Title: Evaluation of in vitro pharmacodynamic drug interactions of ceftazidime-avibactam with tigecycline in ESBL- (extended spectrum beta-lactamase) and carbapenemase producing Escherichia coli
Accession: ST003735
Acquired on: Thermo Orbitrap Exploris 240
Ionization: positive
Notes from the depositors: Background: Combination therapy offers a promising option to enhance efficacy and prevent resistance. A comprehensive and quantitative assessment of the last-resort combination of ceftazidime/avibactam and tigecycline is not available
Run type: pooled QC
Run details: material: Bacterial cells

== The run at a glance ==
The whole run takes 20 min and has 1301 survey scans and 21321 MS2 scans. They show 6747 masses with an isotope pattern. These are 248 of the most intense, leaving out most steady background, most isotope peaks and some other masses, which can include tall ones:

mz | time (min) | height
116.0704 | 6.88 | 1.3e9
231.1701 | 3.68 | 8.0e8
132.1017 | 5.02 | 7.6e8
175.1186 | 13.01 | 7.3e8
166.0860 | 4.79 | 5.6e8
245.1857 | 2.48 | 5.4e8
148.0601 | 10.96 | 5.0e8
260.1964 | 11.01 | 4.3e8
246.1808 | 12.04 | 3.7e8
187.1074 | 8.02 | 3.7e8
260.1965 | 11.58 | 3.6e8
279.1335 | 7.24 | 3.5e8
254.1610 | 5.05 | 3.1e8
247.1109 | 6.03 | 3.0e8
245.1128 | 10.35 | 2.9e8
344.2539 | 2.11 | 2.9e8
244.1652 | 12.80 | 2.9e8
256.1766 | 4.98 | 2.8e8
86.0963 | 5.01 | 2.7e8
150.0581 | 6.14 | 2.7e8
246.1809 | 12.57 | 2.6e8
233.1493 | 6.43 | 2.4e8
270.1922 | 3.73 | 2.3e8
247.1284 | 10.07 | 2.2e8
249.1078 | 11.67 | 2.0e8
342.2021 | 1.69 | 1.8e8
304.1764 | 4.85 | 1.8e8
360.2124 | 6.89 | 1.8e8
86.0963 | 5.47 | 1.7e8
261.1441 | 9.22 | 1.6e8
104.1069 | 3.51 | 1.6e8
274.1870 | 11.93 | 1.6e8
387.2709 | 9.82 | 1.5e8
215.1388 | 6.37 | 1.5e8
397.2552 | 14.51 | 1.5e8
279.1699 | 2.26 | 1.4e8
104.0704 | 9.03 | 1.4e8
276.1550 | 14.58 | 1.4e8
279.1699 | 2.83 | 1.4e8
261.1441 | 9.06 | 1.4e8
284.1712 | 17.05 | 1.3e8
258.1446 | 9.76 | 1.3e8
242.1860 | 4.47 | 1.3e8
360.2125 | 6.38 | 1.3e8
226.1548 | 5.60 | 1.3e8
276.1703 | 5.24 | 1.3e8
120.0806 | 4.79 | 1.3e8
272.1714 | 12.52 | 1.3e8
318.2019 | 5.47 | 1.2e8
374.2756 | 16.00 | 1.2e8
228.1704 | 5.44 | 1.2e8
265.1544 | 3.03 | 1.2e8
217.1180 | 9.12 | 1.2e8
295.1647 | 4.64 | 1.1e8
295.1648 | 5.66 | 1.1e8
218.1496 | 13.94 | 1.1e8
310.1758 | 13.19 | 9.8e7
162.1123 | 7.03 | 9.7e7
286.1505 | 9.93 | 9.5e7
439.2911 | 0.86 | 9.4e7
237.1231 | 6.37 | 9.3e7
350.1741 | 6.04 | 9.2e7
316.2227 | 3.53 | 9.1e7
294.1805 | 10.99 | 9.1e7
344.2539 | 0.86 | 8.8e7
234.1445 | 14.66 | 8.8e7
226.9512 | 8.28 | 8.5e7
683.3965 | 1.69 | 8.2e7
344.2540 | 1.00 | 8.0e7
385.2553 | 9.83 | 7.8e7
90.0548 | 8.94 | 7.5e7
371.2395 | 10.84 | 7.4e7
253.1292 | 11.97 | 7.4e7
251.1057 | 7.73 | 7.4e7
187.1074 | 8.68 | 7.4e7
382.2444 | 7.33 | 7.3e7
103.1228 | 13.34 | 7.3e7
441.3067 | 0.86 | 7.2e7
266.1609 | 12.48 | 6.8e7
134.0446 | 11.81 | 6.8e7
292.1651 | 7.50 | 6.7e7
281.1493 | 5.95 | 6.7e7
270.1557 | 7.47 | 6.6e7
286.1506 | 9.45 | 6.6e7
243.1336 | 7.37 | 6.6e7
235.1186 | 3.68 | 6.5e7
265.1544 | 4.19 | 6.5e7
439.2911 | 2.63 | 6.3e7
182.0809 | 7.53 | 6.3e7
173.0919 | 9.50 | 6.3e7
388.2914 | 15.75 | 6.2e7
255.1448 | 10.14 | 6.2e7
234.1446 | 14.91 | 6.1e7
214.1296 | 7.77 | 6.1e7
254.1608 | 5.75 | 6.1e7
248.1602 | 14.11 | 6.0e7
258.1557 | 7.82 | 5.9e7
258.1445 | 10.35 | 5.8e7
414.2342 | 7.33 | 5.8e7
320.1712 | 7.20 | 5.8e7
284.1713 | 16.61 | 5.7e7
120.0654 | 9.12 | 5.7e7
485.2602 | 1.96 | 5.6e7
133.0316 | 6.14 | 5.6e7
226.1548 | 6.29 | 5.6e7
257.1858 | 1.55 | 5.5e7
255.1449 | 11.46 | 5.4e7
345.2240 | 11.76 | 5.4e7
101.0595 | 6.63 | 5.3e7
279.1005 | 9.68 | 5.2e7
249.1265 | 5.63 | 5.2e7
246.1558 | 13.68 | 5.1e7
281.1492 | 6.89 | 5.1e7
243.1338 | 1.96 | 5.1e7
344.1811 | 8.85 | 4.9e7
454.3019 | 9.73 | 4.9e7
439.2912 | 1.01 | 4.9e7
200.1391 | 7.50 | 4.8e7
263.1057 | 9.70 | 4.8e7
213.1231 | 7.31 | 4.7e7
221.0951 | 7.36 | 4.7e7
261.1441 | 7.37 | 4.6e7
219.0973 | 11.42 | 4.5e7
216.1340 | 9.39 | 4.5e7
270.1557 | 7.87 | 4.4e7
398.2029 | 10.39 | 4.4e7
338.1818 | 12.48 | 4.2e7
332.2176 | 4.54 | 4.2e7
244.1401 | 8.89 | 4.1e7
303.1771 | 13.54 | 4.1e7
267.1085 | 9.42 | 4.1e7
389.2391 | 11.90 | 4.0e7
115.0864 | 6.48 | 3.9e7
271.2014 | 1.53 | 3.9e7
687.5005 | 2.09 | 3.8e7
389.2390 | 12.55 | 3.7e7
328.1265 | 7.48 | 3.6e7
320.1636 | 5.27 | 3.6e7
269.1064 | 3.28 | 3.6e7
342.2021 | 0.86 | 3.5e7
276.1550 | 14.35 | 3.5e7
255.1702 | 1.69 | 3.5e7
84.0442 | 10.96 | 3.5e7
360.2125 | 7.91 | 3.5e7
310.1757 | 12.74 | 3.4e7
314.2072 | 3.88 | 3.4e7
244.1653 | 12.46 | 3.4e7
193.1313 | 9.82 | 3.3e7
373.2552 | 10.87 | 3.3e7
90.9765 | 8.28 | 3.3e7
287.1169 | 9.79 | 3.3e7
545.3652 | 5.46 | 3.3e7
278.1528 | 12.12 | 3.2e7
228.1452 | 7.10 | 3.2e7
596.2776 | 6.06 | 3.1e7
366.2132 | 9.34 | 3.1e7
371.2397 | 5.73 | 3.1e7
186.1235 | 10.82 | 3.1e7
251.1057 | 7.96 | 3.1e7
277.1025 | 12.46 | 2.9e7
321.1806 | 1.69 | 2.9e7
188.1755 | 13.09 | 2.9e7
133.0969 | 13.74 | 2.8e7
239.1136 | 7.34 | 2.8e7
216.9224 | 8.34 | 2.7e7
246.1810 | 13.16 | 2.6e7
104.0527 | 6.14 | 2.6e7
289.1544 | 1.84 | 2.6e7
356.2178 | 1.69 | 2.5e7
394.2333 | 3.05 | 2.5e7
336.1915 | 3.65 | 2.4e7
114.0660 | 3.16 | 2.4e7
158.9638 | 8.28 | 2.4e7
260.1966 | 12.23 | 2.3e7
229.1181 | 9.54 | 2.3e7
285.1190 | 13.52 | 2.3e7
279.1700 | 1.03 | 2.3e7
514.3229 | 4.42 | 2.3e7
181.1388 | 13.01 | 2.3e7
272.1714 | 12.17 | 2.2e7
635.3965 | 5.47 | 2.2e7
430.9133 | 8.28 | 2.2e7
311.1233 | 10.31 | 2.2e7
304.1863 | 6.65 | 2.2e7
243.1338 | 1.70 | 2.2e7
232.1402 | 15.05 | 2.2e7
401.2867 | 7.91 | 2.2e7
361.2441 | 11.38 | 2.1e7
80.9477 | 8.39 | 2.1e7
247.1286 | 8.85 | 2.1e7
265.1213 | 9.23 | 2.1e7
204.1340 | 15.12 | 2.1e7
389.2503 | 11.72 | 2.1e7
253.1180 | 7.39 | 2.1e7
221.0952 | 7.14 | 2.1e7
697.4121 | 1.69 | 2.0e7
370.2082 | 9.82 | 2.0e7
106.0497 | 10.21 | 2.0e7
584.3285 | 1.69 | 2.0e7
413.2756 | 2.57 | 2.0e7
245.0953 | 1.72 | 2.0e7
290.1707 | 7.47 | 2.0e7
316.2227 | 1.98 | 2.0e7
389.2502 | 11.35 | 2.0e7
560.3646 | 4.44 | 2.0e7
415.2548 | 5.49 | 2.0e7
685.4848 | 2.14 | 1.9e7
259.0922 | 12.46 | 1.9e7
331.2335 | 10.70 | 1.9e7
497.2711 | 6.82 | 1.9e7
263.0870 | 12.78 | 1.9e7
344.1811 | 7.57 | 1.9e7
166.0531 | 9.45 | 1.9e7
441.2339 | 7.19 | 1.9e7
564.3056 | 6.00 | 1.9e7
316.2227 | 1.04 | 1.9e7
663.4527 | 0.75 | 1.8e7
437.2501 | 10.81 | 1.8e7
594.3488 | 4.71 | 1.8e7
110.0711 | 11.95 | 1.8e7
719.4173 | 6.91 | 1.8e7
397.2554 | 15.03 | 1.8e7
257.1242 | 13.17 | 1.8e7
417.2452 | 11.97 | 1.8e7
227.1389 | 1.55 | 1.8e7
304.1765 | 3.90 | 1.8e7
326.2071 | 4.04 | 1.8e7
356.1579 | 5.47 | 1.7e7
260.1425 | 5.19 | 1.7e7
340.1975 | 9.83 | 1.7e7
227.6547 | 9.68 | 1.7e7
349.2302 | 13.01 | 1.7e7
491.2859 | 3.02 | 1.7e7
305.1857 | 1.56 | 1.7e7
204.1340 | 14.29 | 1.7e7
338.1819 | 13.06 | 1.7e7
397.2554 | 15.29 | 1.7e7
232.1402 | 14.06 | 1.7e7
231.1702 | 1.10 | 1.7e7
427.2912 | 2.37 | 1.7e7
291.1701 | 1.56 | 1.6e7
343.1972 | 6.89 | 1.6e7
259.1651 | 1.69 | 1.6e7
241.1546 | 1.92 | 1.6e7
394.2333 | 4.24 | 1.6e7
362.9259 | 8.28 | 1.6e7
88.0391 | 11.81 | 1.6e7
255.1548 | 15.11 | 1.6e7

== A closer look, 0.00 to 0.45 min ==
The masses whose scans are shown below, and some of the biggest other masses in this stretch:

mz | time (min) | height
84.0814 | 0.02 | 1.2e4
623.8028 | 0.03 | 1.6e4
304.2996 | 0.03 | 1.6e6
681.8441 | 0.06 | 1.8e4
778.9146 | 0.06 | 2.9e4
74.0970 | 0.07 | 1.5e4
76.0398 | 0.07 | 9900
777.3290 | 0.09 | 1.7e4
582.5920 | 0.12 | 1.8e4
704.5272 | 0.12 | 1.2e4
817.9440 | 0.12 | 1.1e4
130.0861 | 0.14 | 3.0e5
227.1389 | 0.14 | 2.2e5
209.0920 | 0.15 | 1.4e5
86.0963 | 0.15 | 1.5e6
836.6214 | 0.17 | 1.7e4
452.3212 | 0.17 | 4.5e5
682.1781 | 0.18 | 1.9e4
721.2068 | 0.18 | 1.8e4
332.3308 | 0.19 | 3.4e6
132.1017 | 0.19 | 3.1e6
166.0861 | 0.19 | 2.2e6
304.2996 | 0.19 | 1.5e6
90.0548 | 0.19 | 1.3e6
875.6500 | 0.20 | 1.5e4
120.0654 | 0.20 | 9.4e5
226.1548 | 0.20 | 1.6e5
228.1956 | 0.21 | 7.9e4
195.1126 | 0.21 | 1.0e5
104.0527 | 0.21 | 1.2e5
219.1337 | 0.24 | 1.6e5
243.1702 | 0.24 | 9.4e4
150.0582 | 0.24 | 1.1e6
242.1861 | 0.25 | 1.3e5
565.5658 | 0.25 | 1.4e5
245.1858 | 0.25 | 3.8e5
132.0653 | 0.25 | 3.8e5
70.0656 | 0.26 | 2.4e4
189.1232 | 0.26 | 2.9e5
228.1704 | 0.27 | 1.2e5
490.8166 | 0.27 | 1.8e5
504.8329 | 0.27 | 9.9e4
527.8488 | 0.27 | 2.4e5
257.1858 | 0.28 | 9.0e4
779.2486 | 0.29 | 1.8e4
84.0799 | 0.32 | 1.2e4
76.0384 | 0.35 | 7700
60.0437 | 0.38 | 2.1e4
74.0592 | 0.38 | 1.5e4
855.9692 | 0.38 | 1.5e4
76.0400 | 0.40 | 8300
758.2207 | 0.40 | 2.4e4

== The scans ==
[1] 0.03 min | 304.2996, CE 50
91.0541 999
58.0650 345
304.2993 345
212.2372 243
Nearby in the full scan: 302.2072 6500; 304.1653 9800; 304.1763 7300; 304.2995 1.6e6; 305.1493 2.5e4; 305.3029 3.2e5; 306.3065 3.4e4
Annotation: Composition C21H38N+; not identified further. Confidence 1.00. Likely class: Benzene and substituted derivatives.
Annotated peaks:
  304.2993 C21H38N+ precursor
  212.2372 C14H30N+
  91.0541 C7H7+
  58.0650 C3H8N+

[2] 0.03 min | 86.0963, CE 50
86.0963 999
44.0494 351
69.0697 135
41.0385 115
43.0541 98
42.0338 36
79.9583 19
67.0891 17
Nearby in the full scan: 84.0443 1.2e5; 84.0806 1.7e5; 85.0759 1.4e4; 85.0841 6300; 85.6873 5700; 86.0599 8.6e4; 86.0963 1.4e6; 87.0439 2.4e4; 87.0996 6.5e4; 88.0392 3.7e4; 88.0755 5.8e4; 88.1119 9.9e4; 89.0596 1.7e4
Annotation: Composition C5H12N+; not identified further. Possibly formed in the source. Confidence 1.00.
Annotated peaks:
  86.0963 C5H12N+ precursor
  69.0697 C5H9+
  44.0494 C2H6N+
  43.0541 C3H7+
  42.0338 C2H4N+
  41.0385 C3H5+

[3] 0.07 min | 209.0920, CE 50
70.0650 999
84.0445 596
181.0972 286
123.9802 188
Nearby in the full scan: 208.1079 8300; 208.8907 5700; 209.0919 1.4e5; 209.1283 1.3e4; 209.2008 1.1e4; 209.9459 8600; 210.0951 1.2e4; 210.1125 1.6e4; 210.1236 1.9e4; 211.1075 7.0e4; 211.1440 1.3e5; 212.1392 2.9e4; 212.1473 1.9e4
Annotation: Composition C10H13N2O3+; not identified further. Confidence 1.00. Likely class: Carboxylic acids and derivatives.
Annotated peaks:
  181.0972 C9H13N2O2+
  84.0445 C4H6NO+
  70.0650 C4H8N+
Chance of each structure:
  1,7-diazatricyclo[7.3.0.03,7]dodecane-2,6,8-trione, O=C1C2CCC(=O)N2C(=O)C2CCCN12 as [M+H]+: 21%
  Cyclo(Pro-Glu), O=C(O)CCC1NC(=O)C2CCCN2C1=O as [M+H-H2O]+: 10%
  PyroGlu-Pro, O=C1CCC(C(=O)N2CCCC2C(=O)O)N1 as [M+H-H2O]+: 6%
  something else: 63%

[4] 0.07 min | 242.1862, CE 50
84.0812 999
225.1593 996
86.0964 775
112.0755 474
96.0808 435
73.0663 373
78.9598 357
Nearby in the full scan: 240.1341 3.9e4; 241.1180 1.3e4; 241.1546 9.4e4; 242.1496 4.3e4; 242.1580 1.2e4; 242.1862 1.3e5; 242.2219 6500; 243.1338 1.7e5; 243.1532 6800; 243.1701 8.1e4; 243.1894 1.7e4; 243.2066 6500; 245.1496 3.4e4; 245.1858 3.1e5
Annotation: Composition C12H24N3O2+; not identified further. Confidence 0.99.
Annotated peaks:
  225.1593 C12H21N2O2+
  112.0755 C6H10NO+
  96.0808 C6H10N+
  86.0964 C5H12N+
  84.0812 C5H10N+

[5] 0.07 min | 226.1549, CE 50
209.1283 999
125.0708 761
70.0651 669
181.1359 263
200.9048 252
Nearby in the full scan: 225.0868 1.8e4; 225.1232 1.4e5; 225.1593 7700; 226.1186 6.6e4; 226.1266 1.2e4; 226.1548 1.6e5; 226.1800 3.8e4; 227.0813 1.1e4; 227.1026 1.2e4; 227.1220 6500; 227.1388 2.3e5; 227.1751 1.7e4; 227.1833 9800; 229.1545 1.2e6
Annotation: Likely formula C11H19N3O2 ([M+H]+, ion C11H20N3O2+). Confidence 0.85. Likely class: Carboxylic acids and derivatives.
Annotated peaks:
  209.1283 C11H17N2O2+
  125.0708 C6H9N2O+
  70.0651 C4H8N+

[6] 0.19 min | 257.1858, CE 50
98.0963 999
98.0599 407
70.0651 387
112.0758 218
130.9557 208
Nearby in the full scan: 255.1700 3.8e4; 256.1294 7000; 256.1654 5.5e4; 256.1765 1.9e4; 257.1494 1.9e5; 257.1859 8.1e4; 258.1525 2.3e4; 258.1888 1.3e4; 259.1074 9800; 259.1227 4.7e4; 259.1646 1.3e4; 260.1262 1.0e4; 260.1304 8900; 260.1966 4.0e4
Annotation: Likely formula C13H24N2O3 ([M+H]+, ion C13H25N2O3+). Confidence 0.70. The spectrum may be mixed.
Annotated peaks:
  112.0758 C6H10NO+
  98.0963 C6H12N+
  98.0599 C5H8NO+
  70.0651 C4H8N+

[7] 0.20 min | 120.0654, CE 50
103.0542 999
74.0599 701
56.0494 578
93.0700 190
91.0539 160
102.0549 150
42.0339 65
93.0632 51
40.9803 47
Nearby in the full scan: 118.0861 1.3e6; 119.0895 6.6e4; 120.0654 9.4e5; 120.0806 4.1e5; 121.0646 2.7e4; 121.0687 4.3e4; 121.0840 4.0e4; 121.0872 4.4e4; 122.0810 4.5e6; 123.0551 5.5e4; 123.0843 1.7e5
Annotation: Composition C4H10NO3+; not identified further. Confidence 1.00.
Annotated peaks:
  102.0549 C4H8NO2+
  74.0599 C3H8NO+
  56.0494 C3H6N+
  42.0339 C2H4N+

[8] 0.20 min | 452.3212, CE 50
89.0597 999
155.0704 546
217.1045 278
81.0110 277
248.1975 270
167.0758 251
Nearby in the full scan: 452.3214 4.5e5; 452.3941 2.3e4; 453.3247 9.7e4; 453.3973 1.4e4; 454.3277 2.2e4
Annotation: Likely Bis[2-(2-butoxyethoxy)ethyl] hexandioate, CCCCOCCOCCOC(=O)CCCCC(=O)OCCOCCOCCCC or a close isomer (C22H42O8, [M+NH4]+). Confidence 0.74.
Annotated peaks:
  155.0704 C8H11O3+
  89.0597 C4H9O2+
Chance of each structure for C22H42O8 [M+NH4]+:
  Bis[2-(2-butoxyethoxy)ethyl] hexandioate, CCCCOCCOCCOC(=O)CCCCC(=O)OCCOCCOCCCC: 36%
  CCCCCCCCCCCC(=O)OCC(O)C1OCC(OCCO)C1OCCO: 6%
  something else: 58%

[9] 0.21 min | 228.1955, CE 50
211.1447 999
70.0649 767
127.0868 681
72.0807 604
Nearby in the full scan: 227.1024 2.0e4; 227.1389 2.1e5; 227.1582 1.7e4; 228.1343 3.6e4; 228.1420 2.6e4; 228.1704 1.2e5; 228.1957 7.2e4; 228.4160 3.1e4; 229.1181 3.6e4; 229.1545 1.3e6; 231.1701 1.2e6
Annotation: Composition C13H26NO2+; not identified further. Much of the strong signal is not assigned to this ion. The spectrum may be mixed.

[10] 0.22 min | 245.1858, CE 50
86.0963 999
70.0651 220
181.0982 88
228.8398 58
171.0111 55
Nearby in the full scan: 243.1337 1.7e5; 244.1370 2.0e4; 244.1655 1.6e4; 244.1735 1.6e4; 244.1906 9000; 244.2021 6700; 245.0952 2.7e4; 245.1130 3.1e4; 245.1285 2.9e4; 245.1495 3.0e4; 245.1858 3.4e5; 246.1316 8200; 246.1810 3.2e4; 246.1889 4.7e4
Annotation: [M+H]+ of C12H24N2O3; a weak lead is H-Leu-Ile-OH, CCC(C)C(NC(=O)C(N)CC(C)C)C(=O)O or something close to it. Confidence 0.57. Likely class: Carboxylic acids and derivatives.
Annotated peaks:
  86.0963 C5H12N+
  70.0651 C4H8N+

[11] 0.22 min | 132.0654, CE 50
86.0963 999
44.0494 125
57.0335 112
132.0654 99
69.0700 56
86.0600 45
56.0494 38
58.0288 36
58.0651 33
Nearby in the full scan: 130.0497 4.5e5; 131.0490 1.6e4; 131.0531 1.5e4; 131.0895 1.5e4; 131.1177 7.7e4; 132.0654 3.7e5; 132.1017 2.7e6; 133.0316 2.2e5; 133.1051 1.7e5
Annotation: Composition C5H10NO3+; not identified further. Much of the strong signal is not assigned to this ion. The spectrum may be mixed.

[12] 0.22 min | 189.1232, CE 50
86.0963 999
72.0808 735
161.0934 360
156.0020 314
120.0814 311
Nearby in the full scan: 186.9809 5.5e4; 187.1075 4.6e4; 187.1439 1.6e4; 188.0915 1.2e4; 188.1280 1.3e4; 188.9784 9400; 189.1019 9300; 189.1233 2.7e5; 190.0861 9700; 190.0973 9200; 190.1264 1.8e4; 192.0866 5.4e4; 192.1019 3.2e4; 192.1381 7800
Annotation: Likely formula C8H16N2O3 ([M+H]+, ion C8H17N2O3+). Confidence 0.76. Likely class: Carboxylic acids and derivatives.
Annotated peaks:
  86.0963 C5H12N+
  72.0808 C4H10N+
Chance of each structure for C8H16N2O3 [M+H]+:
  Gly-Ile, CCC(C)C(NC(=O)CN)C(=O)O: 15%
  something else: 85%

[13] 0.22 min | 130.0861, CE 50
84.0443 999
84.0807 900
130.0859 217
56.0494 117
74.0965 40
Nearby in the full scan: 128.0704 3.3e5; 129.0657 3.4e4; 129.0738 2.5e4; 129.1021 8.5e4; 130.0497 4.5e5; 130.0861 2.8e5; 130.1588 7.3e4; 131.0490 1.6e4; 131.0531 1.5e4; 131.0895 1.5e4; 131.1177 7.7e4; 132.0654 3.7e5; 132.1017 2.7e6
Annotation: [M+H]+ of C6H11NO2; best candidate, uncertain: Pipecolic acid, O=C(O)C1CCCCN1. Confidence 0.70. Likely class: Carboxylic acids and derivatives. The spectrum may be mixed.
Annotated peaks:
  130.0859 C6H12NO2+ precursor
  84.0807 C5H10N+
  84.0443 C4H6NO+
  74.0965 C4H12N+
  56.0494 C3H6N+
Chance of each structure for C6H11NO2 [M+H]+:
  Pipecolic acid, O=C(O)C1CCCCN1: 70%
  something else: 30%

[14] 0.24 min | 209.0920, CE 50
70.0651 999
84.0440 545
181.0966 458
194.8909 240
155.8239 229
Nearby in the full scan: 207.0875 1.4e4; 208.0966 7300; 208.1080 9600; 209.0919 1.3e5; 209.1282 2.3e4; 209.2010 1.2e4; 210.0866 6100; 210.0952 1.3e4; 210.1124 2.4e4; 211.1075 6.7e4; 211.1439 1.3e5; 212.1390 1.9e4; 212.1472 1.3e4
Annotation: Composition C10H13N2O3+; not identified further. Confidence 0.96.
Annotated peaks:
  181.0966 C9H13N2O2+
  84.0440 C4H6NO+
  70.0651 C4H8N+
Chance of each structure for C10H14N2O4 [M+H-H2O]+:
  PyroGlu-Pro, O=C1CCC(C(=O)N2CCCC2C(=O)O)N1: 15%
  something else: 85%

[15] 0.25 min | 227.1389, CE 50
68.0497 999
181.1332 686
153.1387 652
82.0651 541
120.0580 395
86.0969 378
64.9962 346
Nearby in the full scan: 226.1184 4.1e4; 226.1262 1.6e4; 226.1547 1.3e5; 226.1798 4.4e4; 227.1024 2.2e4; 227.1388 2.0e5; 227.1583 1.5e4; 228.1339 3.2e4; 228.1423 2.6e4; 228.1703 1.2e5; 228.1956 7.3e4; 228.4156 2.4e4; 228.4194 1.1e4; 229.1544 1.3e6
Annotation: Likely formula C11H18N2O3 ([M+H]+, ion C11H19N2O3+). Confidence 0.86. Likely class: Carboxylic acids and derivatives.
Annotated peaks:
  181.1332 C10H17N2O+
  153.1387 C9H17N2+
  86.0969 C5H12N+
  82.0651 C5H8N+
  68.0497 C4H6N+

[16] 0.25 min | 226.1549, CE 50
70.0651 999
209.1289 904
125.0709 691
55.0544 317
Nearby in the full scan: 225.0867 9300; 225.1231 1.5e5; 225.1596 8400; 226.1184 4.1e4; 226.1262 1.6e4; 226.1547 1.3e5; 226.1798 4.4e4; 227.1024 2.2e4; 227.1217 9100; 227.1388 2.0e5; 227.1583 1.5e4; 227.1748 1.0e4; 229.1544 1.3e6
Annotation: Composition C11H20N3O2+; not identified further. Confidence 0.95.
Annotated peaks:
  209.1289 C11H17N2O2+
  125.0709 C6H9N2O+
  70.0651 C4H8N+
  55.0544 C4H7+

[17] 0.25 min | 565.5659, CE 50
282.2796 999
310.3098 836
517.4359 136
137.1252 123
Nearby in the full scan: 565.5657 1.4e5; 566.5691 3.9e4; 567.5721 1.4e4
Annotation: Composition C36H73N2O2+; not identified further. Confidence 0.97.
Annotated peaks:
  310.3098 C20H40NO+
  282.2796 C18H36NO+
Chance of each structure for C36H72N2O2 [M+H]+:
  N-[2-(hexadecanoylamino)ethyl]octadecanamide, CCCCCCCCCCCCCCCCCC(=O)NCCNC(=O)CCCCCCCCCCCCCCC: 35%
  N-[4-(hexadecanoylamino)butyl]hexadecanamide, CCCCCCCCCCCCCCCC(=O)NCCCCNC(=O)CCCCCCCCCCCCCCC: 4%
  something else: 61%

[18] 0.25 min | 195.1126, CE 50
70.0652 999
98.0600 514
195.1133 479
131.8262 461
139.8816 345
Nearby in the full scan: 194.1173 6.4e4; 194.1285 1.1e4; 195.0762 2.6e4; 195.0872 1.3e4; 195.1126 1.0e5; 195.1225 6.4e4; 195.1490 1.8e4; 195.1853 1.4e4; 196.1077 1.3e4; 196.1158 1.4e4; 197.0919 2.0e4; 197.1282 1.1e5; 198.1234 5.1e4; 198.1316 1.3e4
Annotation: Composition C10H15N2O2+; not identified further. Confidence 0.98.
Annotated peaks:
  195.1133 C10H15N2O2+ precursor
  98.0600 C5H8NO+
  70.0652 C4H8N+

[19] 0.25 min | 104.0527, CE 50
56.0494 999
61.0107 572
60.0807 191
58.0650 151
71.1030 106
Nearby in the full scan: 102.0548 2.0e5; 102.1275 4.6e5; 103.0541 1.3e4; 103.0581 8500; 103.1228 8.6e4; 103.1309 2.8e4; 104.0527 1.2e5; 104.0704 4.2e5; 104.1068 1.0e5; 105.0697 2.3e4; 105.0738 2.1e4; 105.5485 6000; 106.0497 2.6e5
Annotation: Composition C4H10NS+; not identified further. Possibly formed in the source. Confidence 1.00.
Annotated peaks:
  61.0107 C2H5S+
  60.0807 C3H10N+
  58.0650 C3H8N+
  56.0494 C3H6N+

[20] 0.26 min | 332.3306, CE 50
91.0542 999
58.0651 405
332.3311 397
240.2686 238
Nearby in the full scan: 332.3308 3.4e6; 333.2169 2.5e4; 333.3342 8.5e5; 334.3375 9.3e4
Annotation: Composition C23H42N+; not identified further. Confidence 1.00. Likely class: Benzene and substituted derivatives.
Annotated peaks:
  332.3311 C23H42N+ precursor
  240.2686 C16H34N+
  91.0542 C7H7+
  58.0651 C3H8N+

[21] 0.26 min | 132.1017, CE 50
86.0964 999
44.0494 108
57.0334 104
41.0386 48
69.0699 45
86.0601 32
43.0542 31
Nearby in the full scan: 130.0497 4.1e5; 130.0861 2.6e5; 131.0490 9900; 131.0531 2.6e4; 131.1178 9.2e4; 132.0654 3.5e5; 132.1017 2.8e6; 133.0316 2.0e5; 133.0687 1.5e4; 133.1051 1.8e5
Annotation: Formula C6H13NO2, ion [M+H]+. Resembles Leucine (CC(C)CC(N)C(=O)O) but not peak for peak; possibly an isomer. Could also be Norleucine (CCCCC(N)C(=O)O). Compound class: Organic acids and derivatives / Carboxylic acids and derivatives.
Annotated peaks:
  86.0964 C5H12N+
  69.0699 C5H9+
  44.0494 C2H6N+
  43.0542 C3H7+
  41.0386 C3H5+

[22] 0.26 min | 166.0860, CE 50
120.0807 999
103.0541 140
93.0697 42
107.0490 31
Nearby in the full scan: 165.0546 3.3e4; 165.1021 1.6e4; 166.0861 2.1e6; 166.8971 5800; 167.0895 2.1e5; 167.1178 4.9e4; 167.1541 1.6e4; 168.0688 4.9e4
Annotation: Level 2: Phenylalanine | C9H11NO2 | [M+H]+ | NC(Cc1ccccc1)C(=O)O No standard was run, so an isomer is possible.
Annotated peaks:
  120.0807 C8H10N+
  107.0490 C7H7O+
  103.0541 C8H7+
  93.0697 C7H9+

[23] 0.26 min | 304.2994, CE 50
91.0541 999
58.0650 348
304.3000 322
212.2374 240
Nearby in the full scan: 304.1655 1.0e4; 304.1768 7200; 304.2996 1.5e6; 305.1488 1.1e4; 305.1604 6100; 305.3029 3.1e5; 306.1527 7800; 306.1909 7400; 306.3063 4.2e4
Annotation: Composition C21H38N+; not identified further. Confidence 1.00. Likely class: Benzene and substituted derivatives.
Annotated peaks:
  304.3000 C21H38N+ precursor
  212.2374 C14H30N+
  91.0541 C7H7+
  58.0650 C3H8N+

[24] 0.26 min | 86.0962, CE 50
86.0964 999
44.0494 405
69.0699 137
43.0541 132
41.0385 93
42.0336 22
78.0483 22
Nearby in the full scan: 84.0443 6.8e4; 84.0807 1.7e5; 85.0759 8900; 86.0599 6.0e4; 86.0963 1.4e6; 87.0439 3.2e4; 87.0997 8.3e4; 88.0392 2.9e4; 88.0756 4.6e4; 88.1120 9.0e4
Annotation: Composition C5H12N+; not identified further. Possibly formed in the source. Confidence 1.00.
Annotated peaks:
  86.0964 C5H12N+ precursor
  69.0699 C5H9+
  44.0494 C2H6N+
  43.0541 C3H7+
  42.0336 C2H4N+
  41.0385 C3H5+

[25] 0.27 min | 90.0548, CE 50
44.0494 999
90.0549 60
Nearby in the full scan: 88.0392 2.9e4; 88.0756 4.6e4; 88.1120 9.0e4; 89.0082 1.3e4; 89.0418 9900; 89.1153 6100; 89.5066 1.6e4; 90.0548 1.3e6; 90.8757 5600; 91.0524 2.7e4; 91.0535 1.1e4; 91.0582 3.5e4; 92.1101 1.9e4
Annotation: Likely formula C3H7NO2 ([M+H]+, ion C3H8NO2+). Confidence 1.00. Likely class: Carboxylic acids and derivatives.
Annotated peaks:
  90.0549 C3H8NO2+ precursor
  44.0494 C2H6N+
Chance of each structure for C3H7NO2 [M+H]+:
  Alanine, CC(N)C(=O)O: 28%
  Sarcosine, CNCC(=O)O: 15%
  something else: 57%

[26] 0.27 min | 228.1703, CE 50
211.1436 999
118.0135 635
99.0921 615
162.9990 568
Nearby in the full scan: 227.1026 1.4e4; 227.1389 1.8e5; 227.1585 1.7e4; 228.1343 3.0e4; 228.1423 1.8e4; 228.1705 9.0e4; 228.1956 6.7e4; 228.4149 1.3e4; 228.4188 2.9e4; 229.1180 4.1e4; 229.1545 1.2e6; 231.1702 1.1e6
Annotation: Composition C11H22N3O2+; not identified further. Confidence 0.90.
Annotated peaks:
  211.1436 C11H19N2O2+
  99.0921 C5H11N2+
Chance of each structure for C11H21N3O2 [M+H]+:
  CC1(C(=O)N2CCNCC2CN)CCCO1: 15%
  something else: 85%

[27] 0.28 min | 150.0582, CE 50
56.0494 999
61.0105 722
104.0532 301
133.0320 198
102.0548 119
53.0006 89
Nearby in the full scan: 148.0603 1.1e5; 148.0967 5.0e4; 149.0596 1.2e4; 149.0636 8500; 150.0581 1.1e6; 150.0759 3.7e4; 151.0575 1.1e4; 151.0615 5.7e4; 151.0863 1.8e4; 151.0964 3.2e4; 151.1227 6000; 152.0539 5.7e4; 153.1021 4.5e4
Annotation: Neutral formula C5H11NO2S ([M+H]+); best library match Methionine, SMILES CSCCC(N)C(=O)O. A positional isomer or stereoisomer could give the same spectrum.
Annotated peaks:
  133.0320 C5H9O2S+
  104.0532 C4H10NS+
  102.0548 C4H8NO2+
  61.0105 C2H5S+
  56.0494 C3H6N+

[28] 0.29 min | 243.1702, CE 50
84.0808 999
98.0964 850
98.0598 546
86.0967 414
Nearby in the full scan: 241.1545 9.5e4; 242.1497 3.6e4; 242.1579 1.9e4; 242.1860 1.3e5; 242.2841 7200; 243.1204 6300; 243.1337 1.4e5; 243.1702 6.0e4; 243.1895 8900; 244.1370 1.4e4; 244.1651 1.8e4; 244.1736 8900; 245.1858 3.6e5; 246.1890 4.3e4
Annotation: Composition C12H23N2O3+; not identified further. Confidence 1.00.
Annotated peaks:
  98.0964 C6H12N+
  98.0598 C5H8NO+
  86.0967 C5H12N+
  84.0808 C5H10N+

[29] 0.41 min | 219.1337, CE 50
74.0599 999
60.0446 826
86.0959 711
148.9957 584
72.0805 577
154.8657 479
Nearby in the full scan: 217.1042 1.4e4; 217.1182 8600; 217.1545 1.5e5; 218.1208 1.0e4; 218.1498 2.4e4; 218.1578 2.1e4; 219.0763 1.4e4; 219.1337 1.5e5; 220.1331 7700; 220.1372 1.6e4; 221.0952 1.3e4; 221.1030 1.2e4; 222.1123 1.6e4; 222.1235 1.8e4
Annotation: Likely formula C9H18N2O4 ([M+H]+, ion C9H19N2O4+). Confidence 0.96. Likely class: Carboxylic acids and derivatives.
Annotated peaks:
  86.0959 C5H12N+
  74.0599 C3H8NO+
  72.0805 C4H10N+
  60.0446 C2H6NO+

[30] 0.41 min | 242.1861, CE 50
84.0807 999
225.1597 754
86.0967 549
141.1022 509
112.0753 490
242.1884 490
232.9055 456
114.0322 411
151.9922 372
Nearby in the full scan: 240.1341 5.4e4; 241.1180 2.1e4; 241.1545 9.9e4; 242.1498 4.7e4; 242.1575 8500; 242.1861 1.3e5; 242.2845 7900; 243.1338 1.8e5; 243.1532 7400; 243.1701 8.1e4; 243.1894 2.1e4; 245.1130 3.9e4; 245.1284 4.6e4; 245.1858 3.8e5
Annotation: Composition C12H24N3O2+; not identified further. Confidence 1.00.
Annotated peaks:
  242.1884 C12H24N3O2+ precursor
  225.1597 C12H21N2O2+
  141.1022 C7H13N2O+
  112.0753 C6H10NO+
  86.0967 C5H12N+
  84.0807 C5H10N+

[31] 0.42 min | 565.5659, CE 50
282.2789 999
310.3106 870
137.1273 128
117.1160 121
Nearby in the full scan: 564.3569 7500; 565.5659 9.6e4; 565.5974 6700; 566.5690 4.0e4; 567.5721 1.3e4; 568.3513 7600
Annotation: Composition C36H73N2O2+; not identified further. Confidence 0.96.
Annotated peaks:
  310.3106 C20H40NO+
  282.2789 C18H36NO+
Chance of each structure for C36H72N2O2 [M+H]+:
  N-[2-(hexadecanoylamino)ethyl]octadecanamide, CCCCCCCCCCCCCCCCCC(=O)NCCNC(=O)CCCCCCCCCCCCCCC: 28%
  N-[4-(hexadecanoylamino)butyl]hexadecanamide, CCCCCCCCCCCCCCCC(=O)NCCCCNC(=O)CCCCCCCCCCCCCCC: 5%
  something else: 67%

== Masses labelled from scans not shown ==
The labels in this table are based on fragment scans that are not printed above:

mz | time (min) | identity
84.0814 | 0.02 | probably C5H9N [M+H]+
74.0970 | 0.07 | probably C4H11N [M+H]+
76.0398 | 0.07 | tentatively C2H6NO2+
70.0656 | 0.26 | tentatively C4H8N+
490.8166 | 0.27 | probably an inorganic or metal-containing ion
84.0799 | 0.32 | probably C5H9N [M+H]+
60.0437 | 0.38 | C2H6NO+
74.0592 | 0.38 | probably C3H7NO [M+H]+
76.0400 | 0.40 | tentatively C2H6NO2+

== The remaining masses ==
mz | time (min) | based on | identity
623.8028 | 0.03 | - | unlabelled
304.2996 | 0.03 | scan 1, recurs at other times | C21H38N+ (perhaps background, or a peak's tail)
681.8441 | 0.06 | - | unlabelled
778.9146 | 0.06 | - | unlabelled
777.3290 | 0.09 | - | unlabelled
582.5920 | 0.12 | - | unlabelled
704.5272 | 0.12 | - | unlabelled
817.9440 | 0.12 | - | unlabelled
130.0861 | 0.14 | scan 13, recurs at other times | tentatively Pipecolic acid, C6H11NO2 [M+H]+ (the spectrum may be mixed) (perhaps background, or a peak's tail)
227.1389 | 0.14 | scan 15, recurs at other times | probably C11H18N2O3 [M+H]+ (perhaps background, or a peak's tail)
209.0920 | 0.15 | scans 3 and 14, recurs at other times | C10H13N2O3+ (perhaps background, or a peak's tail)
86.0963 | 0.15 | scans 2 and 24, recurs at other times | C5H12N+ (perhaps background, or a peak's tail)
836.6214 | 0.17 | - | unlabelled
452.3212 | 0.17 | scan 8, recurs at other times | likely Bis[2-(2-butoxyethoxy)ethyl] hexandioate or an isomer, C22H42O8 [M+NH4]+, usually a lab contaminant (perhaps background, or a peak's tail)
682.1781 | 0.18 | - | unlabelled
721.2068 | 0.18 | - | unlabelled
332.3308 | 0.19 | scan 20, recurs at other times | C23H42N+ (perhaps background, or a peak's tail)
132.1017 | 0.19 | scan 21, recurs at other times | tentatively Leucine or an isomer, C6H13NO2 [M+H]+ (perhaps background, or a peak's tail)
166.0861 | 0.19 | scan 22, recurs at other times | putatively Phenylalanine, C9H11NO2 [M+H]+ (perhaps background, or a peak's tail)
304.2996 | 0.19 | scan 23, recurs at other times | C21H38N+ (perhaps background, or a peak's tail)
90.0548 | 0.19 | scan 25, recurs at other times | probably C3H7NO2 [M+H]+ (perhaps background, or a peak's tail)
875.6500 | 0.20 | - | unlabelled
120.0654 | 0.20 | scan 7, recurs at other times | C4H10NO3+ (perhaps background, or a peak's tail)
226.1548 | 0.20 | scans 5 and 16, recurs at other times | probably C11H19N3O2 [M+H]+ (perhaps background, or a peak's tail)
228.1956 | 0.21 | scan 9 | probably C13H26NO2+ (the spectrum may be mixed)
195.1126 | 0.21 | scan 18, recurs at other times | C10H15N2O2+ (perhaps background, or a peak's tail)
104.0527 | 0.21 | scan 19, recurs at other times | C4H10NS+ (perhaps background, or a peak's tail)
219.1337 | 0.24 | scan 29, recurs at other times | probably C9H18N2O4 [M+H]+ (perhaps background, or a peak's tail)
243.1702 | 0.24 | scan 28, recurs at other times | C12H23N2O3+ (perhaps background, or a peak's tail)
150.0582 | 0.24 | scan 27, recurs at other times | putatively Methionine, C5H11NO2S [M+H]+ (perhaps background, or a peak's tail)
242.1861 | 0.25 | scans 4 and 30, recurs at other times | C12H24N3O2+ (perhaps background, or a peak's tail)
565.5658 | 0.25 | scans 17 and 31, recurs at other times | C36H73N2O2+ (perhaps background, or a peak's tail)
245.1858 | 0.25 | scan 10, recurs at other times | tentatively H-Leu-Ile-OH or an isomer, C12H24N2O3 [M+H]+ (perhaps background, or a peak's tail)
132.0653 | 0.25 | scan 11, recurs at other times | probably C5H10NO3+ (the spectrum may be mixed) (perhaps background, or a peak's tail)
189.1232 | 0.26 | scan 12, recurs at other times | probably C8H16N2O3 [M+H]+ (perhaps background, or a peak's tail)
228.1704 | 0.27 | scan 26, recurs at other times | C11H22N3O2+ (perhaps background, or a peak's tail)
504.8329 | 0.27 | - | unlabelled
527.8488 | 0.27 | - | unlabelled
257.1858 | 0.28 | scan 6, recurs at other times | probably C13H24N2O3 [M+H]+ (the spectrum may be mixed) (perhaps background, or a peak's tail)
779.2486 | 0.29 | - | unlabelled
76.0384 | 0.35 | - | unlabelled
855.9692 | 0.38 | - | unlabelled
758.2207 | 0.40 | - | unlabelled